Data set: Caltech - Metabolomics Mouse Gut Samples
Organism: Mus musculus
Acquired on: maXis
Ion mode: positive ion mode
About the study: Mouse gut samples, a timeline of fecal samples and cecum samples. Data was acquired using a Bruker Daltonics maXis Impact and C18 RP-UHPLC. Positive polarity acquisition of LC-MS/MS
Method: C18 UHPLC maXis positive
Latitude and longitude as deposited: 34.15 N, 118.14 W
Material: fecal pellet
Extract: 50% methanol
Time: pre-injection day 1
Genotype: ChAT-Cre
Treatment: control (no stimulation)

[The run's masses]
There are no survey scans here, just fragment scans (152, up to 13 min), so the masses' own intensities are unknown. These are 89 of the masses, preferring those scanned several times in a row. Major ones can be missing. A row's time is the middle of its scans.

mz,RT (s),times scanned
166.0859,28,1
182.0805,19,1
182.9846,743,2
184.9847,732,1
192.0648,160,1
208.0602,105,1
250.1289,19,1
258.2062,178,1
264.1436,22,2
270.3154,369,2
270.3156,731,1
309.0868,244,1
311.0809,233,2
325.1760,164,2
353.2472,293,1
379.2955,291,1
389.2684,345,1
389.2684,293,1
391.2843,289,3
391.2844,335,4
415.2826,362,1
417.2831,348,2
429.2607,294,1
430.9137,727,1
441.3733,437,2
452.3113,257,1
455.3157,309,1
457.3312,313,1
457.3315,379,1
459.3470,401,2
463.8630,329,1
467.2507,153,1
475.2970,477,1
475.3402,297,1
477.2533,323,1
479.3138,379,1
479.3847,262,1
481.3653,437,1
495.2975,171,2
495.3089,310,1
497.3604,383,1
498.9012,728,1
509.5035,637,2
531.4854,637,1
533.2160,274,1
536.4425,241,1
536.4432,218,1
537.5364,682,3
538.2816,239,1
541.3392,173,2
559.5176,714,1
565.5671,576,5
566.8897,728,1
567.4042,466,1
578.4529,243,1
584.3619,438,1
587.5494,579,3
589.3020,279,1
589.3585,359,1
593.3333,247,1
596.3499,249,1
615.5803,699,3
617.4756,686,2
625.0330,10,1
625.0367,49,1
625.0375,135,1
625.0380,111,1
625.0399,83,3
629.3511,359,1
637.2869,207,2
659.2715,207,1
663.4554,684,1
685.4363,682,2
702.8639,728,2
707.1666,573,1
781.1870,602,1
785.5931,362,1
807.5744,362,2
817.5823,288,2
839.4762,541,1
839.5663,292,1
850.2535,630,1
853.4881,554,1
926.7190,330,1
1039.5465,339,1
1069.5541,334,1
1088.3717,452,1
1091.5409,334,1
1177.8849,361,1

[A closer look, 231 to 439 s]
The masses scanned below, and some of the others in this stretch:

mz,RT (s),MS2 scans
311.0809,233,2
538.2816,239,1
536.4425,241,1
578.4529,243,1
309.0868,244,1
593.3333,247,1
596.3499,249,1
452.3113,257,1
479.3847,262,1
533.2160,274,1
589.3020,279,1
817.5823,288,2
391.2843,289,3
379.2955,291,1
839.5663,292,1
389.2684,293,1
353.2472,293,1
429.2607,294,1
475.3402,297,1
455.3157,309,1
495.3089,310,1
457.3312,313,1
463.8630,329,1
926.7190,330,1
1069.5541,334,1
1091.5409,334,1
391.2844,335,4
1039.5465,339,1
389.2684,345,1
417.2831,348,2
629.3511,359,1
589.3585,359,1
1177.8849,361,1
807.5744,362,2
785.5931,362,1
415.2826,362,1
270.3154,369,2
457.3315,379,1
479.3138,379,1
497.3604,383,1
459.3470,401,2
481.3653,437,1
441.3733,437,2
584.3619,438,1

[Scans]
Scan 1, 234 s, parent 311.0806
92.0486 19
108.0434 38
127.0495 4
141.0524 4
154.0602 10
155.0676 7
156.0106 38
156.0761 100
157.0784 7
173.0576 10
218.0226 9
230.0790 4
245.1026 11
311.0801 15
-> Likely Sulfadimethoxine, COc1cc(NS(=O)(=O)c2ccc(N)cc2)nc(OC)n1 (C12H14N4O4S, [M+H]+). Confidence 0.79.
Ranked candidates for C12H14N4O4S [M+H]+: Sulfadimethoxine, COc1cc(NS(=O)(=O)c2ccc(N)cc2)nc(OC)n1 (79%); sulphamoprine, COc1cc(OC)nc(NS(=O)(=O)c2ccc(N)cc2)n1 (9%); Sulfadoxine, COc1ncnc(NS(=O)(=O)c2ccc(N)cc2)c1OC (5%); something else (7%)

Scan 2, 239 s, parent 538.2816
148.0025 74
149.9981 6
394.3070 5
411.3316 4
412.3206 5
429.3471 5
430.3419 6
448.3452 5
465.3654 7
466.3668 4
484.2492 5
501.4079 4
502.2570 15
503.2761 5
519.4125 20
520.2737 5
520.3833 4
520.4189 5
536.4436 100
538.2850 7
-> Assigned product ions: 394.3070 C25H41NNaO+, 149.9981 C5H5NNaOS+. Composition C26H45NNaO7S+; not identified further.

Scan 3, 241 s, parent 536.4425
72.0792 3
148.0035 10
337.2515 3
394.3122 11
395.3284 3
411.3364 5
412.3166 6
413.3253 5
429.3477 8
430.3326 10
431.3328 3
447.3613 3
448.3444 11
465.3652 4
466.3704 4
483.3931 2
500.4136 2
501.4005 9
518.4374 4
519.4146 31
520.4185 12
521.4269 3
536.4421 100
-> C31H58N3O4+; most likely C31H57N3O4 as [M+H]+. No structure assigned.

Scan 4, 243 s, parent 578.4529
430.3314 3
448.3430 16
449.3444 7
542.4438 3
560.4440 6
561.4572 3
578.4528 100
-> Tentative composition C33H60N3O5+. Confidence 0.63.
Ranked candidates for C33H59N3O5 [M+H]+: CC(=O)NCCCCNCCCNC(=O)CCC(C)C1CCC2C3C(O)C(O)C4CC(O)CCC4(C)C3CCC12C (20%); N-acetyl-spermidine-CA, CC(=O)NCCCCNCCCNC(=O)CCC(C)C1CCC2C3C(O)CC4CC(O)CCC4(C)C3CC(O)C12C (4%); CC(=O)NCCCNCCCCNC(=O)CCC(C)C1CCC2C3C(O)CC4CC(O)CCC4(C)C3CC(O)C12C (in silico) (3%); something else (73%)

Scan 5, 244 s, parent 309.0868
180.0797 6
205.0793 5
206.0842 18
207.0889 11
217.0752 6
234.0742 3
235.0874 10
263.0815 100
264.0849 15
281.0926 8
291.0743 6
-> Tentative composition C17H13N2O4+. The call may need more than this one scan.

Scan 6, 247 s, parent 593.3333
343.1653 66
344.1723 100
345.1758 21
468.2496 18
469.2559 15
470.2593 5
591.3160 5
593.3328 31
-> C33H45N4O6+; most likely C33H44N4O6 as [M+H]+. No structure assigned. Confidence 0.88.
Ranked candidates for C33H44N4O6 [M+H]+: CCC1=C(C)C(=O)NC1CC1=NC(=Cc2[nH]c(CC3NC(=O)C(CC)C3C)c(C)c2CCC(=O)O)C(CCC(=O)O)=C1C (in silico) (12%); CCC=C(C)C(Cc1[nH]c(C=C2N=C(CC3NC(=O)C(C)=C3CC)C(C)=C2CCC(=O)O)c(CCC(=O)O)c1C)NC=O (4%); something else (84%)

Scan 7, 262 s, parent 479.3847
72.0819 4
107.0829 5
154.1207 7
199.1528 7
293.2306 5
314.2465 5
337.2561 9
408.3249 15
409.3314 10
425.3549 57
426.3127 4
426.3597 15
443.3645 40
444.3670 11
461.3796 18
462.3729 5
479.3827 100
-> Tentative composition C28H51N2O4+. The call may need more than this one scan.

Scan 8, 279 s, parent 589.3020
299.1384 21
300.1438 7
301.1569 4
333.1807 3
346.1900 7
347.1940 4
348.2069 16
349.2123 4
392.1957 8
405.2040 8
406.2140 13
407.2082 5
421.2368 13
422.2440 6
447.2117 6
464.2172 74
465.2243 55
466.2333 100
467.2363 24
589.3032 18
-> Fragment formulas: 465.2243 C28H33O6+, 421.2368 C28H29N4+, 406.2140 C29H28NO+, 405.2040 C26H29O4+, 392.1957 C23H26N3O3+, 299.1384 C17H19N2O3+. C33H41N4O6+; most likely C33H40N4O6 as [M+H]+. No structure assigned. Confidence 0.86. Likely class: Tetrapyrroles and derivatives.
Ranked candidates for C33H40N4O6 [M+H]+: CC=C1C(=CC2=NC(=Cc3[nH]c(CC4NC(=O)C(CC)=C4C)c(C)c3CCC(=O)O)C(CCC(=O)O)=C2C)NC(=O)C1C (in silico) (13%); something else (87%)

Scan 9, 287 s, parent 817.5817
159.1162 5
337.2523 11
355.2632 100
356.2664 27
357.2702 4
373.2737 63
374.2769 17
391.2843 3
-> Composition C48H81O10+; not identified further. This scan alone may not settle the call.

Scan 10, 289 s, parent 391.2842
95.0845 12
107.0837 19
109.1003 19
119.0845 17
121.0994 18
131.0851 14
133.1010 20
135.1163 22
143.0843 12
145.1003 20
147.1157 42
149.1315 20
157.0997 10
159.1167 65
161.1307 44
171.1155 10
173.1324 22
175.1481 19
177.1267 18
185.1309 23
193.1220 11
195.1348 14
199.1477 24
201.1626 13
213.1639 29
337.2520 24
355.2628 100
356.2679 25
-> Fragments: 337.2520 C24H33O+, 199.1477 C15H19+, 185.1309 C14H17+, 161.1307 C12H17+, 159.1167 C12H15+, 147.1157 C11H15+. C24H39O4+; most likely C24H38O4 as [M+H]+. No structure assigned. Confidence 0.80. Likely class: Steroids and steroid derivatives.
Ranked candidates: CC(CCC(=O)O)C1CCC2C3CC(=O)C4CC(O)CCC4(C)C3CCC12C as [M+H]+ (16%); 3beta,7beta-Dihydroxychol-5-en-24-oic Acid, CC(CCC(=O)O)C1CCC2C3C(O)C=C4CC(O)CCC4(C)C3CCC12C as [M+H]+ (6%); Muricholic acid, CC(CCC(=O)O)C1CCC2C3C(O)C(O)C4CC(O)CCC4(C)C3CCC12C as [M+H-H2O]+ (4%); 12alpha-hydroxy-3-oxo-5beta-cholan-24-oate, CC(CCC(=O)O)C1CCC2C3CCC4CC(=O)CCC4(C)C3CC(O)C12C as [M+H]+ (4%); something else (70%)

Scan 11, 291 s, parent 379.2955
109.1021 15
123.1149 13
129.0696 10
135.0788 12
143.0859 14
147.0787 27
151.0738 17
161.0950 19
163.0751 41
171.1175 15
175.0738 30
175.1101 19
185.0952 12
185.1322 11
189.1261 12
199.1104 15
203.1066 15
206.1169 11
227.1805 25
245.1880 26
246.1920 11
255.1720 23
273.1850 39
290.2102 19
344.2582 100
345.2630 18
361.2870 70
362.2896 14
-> Assigned product ions: 290.2102 C18H28NO2+, 245.1880 C17H25O+, 175.1101 C12H15O+, 175.0738 C11H11O2+, 163.0751 C10H11O2+, 147.0787 C10H11O+. Tentative composition C22H39N2O3+.

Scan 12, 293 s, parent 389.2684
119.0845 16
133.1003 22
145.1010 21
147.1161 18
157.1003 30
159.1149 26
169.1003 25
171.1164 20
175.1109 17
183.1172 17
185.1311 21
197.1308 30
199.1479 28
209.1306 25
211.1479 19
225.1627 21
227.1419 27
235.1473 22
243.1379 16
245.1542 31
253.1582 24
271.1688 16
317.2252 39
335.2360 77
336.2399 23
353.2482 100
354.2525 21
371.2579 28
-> Composition C24H37O4+; not identified further. Confidence 1.00.

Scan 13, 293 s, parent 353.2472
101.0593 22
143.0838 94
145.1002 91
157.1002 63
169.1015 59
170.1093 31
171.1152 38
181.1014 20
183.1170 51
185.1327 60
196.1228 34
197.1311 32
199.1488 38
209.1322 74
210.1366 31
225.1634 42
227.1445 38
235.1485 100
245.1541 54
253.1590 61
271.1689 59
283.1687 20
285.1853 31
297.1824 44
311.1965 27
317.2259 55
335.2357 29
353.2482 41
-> Composition C24H33O2+; not identified further. This scan alone may not settle the call.

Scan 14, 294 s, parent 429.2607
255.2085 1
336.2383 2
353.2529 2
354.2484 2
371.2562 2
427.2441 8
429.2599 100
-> Composition C24H38NaO5+; not identified further.

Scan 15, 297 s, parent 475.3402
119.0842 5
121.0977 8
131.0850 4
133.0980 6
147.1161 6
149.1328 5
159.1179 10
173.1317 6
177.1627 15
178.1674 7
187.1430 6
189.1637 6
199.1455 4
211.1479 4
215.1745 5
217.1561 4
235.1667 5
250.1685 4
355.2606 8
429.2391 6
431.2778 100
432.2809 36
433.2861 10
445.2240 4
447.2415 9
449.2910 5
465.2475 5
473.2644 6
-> C29H47O5+; most likely C29H46O5 as [M+H]+. No structure assigned. This scan alone may not settle the call. Confidence 0.82.

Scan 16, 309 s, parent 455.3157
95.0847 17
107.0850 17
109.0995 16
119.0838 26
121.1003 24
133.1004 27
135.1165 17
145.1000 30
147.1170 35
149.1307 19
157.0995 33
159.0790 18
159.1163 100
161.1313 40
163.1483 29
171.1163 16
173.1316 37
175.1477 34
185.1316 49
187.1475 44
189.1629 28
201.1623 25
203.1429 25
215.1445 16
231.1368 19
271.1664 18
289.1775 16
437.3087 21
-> Composition C29H43O4+; not identified further. Confidence 0.99.

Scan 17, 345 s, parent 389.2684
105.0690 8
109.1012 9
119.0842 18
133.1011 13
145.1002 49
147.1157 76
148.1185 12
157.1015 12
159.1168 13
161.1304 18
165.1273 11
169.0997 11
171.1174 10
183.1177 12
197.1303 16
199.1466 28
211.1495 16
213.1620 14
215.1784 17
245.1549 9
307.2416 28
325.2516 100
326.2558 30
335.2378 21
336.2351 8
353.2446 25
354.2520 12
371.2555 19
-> Composition C24H37O4+; not identified further. Confidence 1.00. Likely class: Steroids and steroid derivatives.

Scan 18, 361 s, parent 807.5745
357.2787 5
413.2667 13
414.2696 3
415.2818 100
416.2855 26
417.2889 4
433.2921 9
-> Peaks explained: 433.2921 C26H41O5+, 415.2818 C26H39O4+, 413.2667 C26H37O4+. Composition C48H80NaO8+; not identified further. Confidence 1.00.

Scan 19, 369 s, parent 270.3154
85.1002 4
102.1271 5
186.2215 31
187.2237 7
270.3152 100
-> Composition C18H40N+; not identified further. Confidence 1.00. Likely class: Organonitrogen compounds.

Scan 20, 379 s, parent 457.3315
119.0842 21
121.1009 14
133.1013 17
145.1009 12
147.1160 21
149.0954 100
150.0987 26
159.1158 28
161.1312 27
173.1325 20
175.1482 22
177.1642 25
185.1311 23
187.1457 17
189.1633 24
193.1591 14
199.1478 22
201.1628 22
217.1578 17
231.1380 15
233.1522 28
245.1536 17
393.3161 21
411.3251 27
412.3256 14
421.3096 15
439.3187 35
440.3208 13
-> Composition C29H45O4+; not identified further. Confidence 0.99.

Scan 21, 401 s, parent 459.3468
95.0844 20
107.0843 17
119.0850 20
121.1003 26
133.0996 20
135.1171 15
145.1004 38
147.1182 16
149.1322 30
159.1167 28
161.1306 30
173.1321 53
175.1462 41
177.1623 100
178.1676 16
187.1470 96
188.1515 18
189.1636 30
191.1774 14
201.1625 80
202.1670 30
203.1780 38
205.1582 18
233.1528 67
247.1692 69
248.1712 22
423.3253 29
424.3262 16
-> C29H47O4+; most likely C29H46O4 as [M+H]+. No structure assigned. Confidence 0.99. Likely class: Prenol lipids.

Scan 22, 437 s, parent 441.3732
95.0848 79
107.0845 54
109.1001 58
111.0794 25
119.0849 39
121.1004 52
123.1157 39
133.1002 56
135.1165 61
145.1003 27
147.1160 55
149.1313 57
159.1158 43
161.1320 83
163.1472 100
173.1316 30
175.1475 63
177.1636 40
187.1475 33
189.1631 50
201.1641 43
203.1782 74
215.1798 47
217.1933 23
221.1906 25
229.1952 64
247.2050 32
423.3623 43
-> Peaks explained: 163.1472 C12H19+, 161.1320 C12H17+, 95.0848 C7H11+. Composition C30H49O2+; not identified further. Confidence 1.00. Likely class: Prenol lipids.

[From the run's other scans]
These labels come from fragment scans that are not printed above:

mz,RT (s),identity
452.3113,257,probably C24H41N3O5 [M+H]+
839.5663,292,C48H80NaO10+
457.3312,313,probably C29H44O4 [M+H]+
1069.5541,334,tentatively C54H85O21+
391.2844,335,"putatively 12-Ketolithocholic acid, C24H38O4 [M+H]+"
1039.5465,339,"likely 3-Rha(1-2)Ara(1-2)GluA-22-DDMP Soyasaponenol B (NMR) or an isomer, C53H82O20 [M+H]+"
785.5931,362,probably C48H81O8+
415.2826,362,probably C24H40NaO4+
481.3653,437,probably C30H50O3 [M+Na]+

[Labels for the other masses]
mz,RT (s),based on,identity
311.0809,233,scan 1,"likely Sulfadimethoxine, C12H14N4O4S [M+H]+, often an added standard"
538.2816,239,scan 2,probably C26H45NNaO7S+
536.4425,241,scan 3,probably C31H57N3O4 [M+H]+
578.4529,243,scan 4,tentatively C33H60N3O5+
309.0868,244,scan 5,tentatively C17H13N2O4+
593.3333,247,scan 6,probably C33H44N4O6 [M+H]+
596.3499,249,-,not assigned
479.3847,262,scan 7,tentatively C28H51N2O4+
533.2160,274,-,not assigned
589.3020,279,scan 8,probably C33H40N4O6 [M+H]+
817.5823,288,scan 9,probably C48H81O10+
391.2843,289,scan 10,probably C24H38O4 [M+H]+
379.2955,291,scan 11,tentatively C22H39N2O3+
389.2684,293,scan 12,C24H37O4+
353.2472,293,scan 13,probably C24H33O2+
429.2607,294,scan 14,probably C24H38NaO5+
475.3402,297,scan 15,probably C29H46O5 [M+H]+
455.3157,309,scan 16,C29H43O4+
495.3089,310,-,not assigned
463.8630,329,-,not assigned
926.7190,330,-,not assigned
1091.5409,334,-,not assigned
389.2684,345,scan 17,C24H37O4+
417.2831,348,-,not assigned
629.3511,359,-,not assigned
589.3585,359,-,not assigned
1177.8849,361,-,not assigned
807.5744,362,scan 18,C48H80NaO8+
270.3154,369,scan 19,C18H40N+
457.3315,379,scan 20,C29H45O4+
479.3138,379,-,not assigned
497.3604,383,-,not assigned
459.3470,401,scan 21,probably C29H46O4 [M+H]+
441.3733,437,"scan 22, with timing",probably [M+H-H2O]+ of the molecule that gives 481.3653 (C30H50O3)
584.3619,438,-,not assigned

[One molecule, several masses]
- At 437 s, 2 masses probably come from one molecule, C30H50O3: 481.3653 [M+Na]+ and 441.3733 [M+H-H2O]+.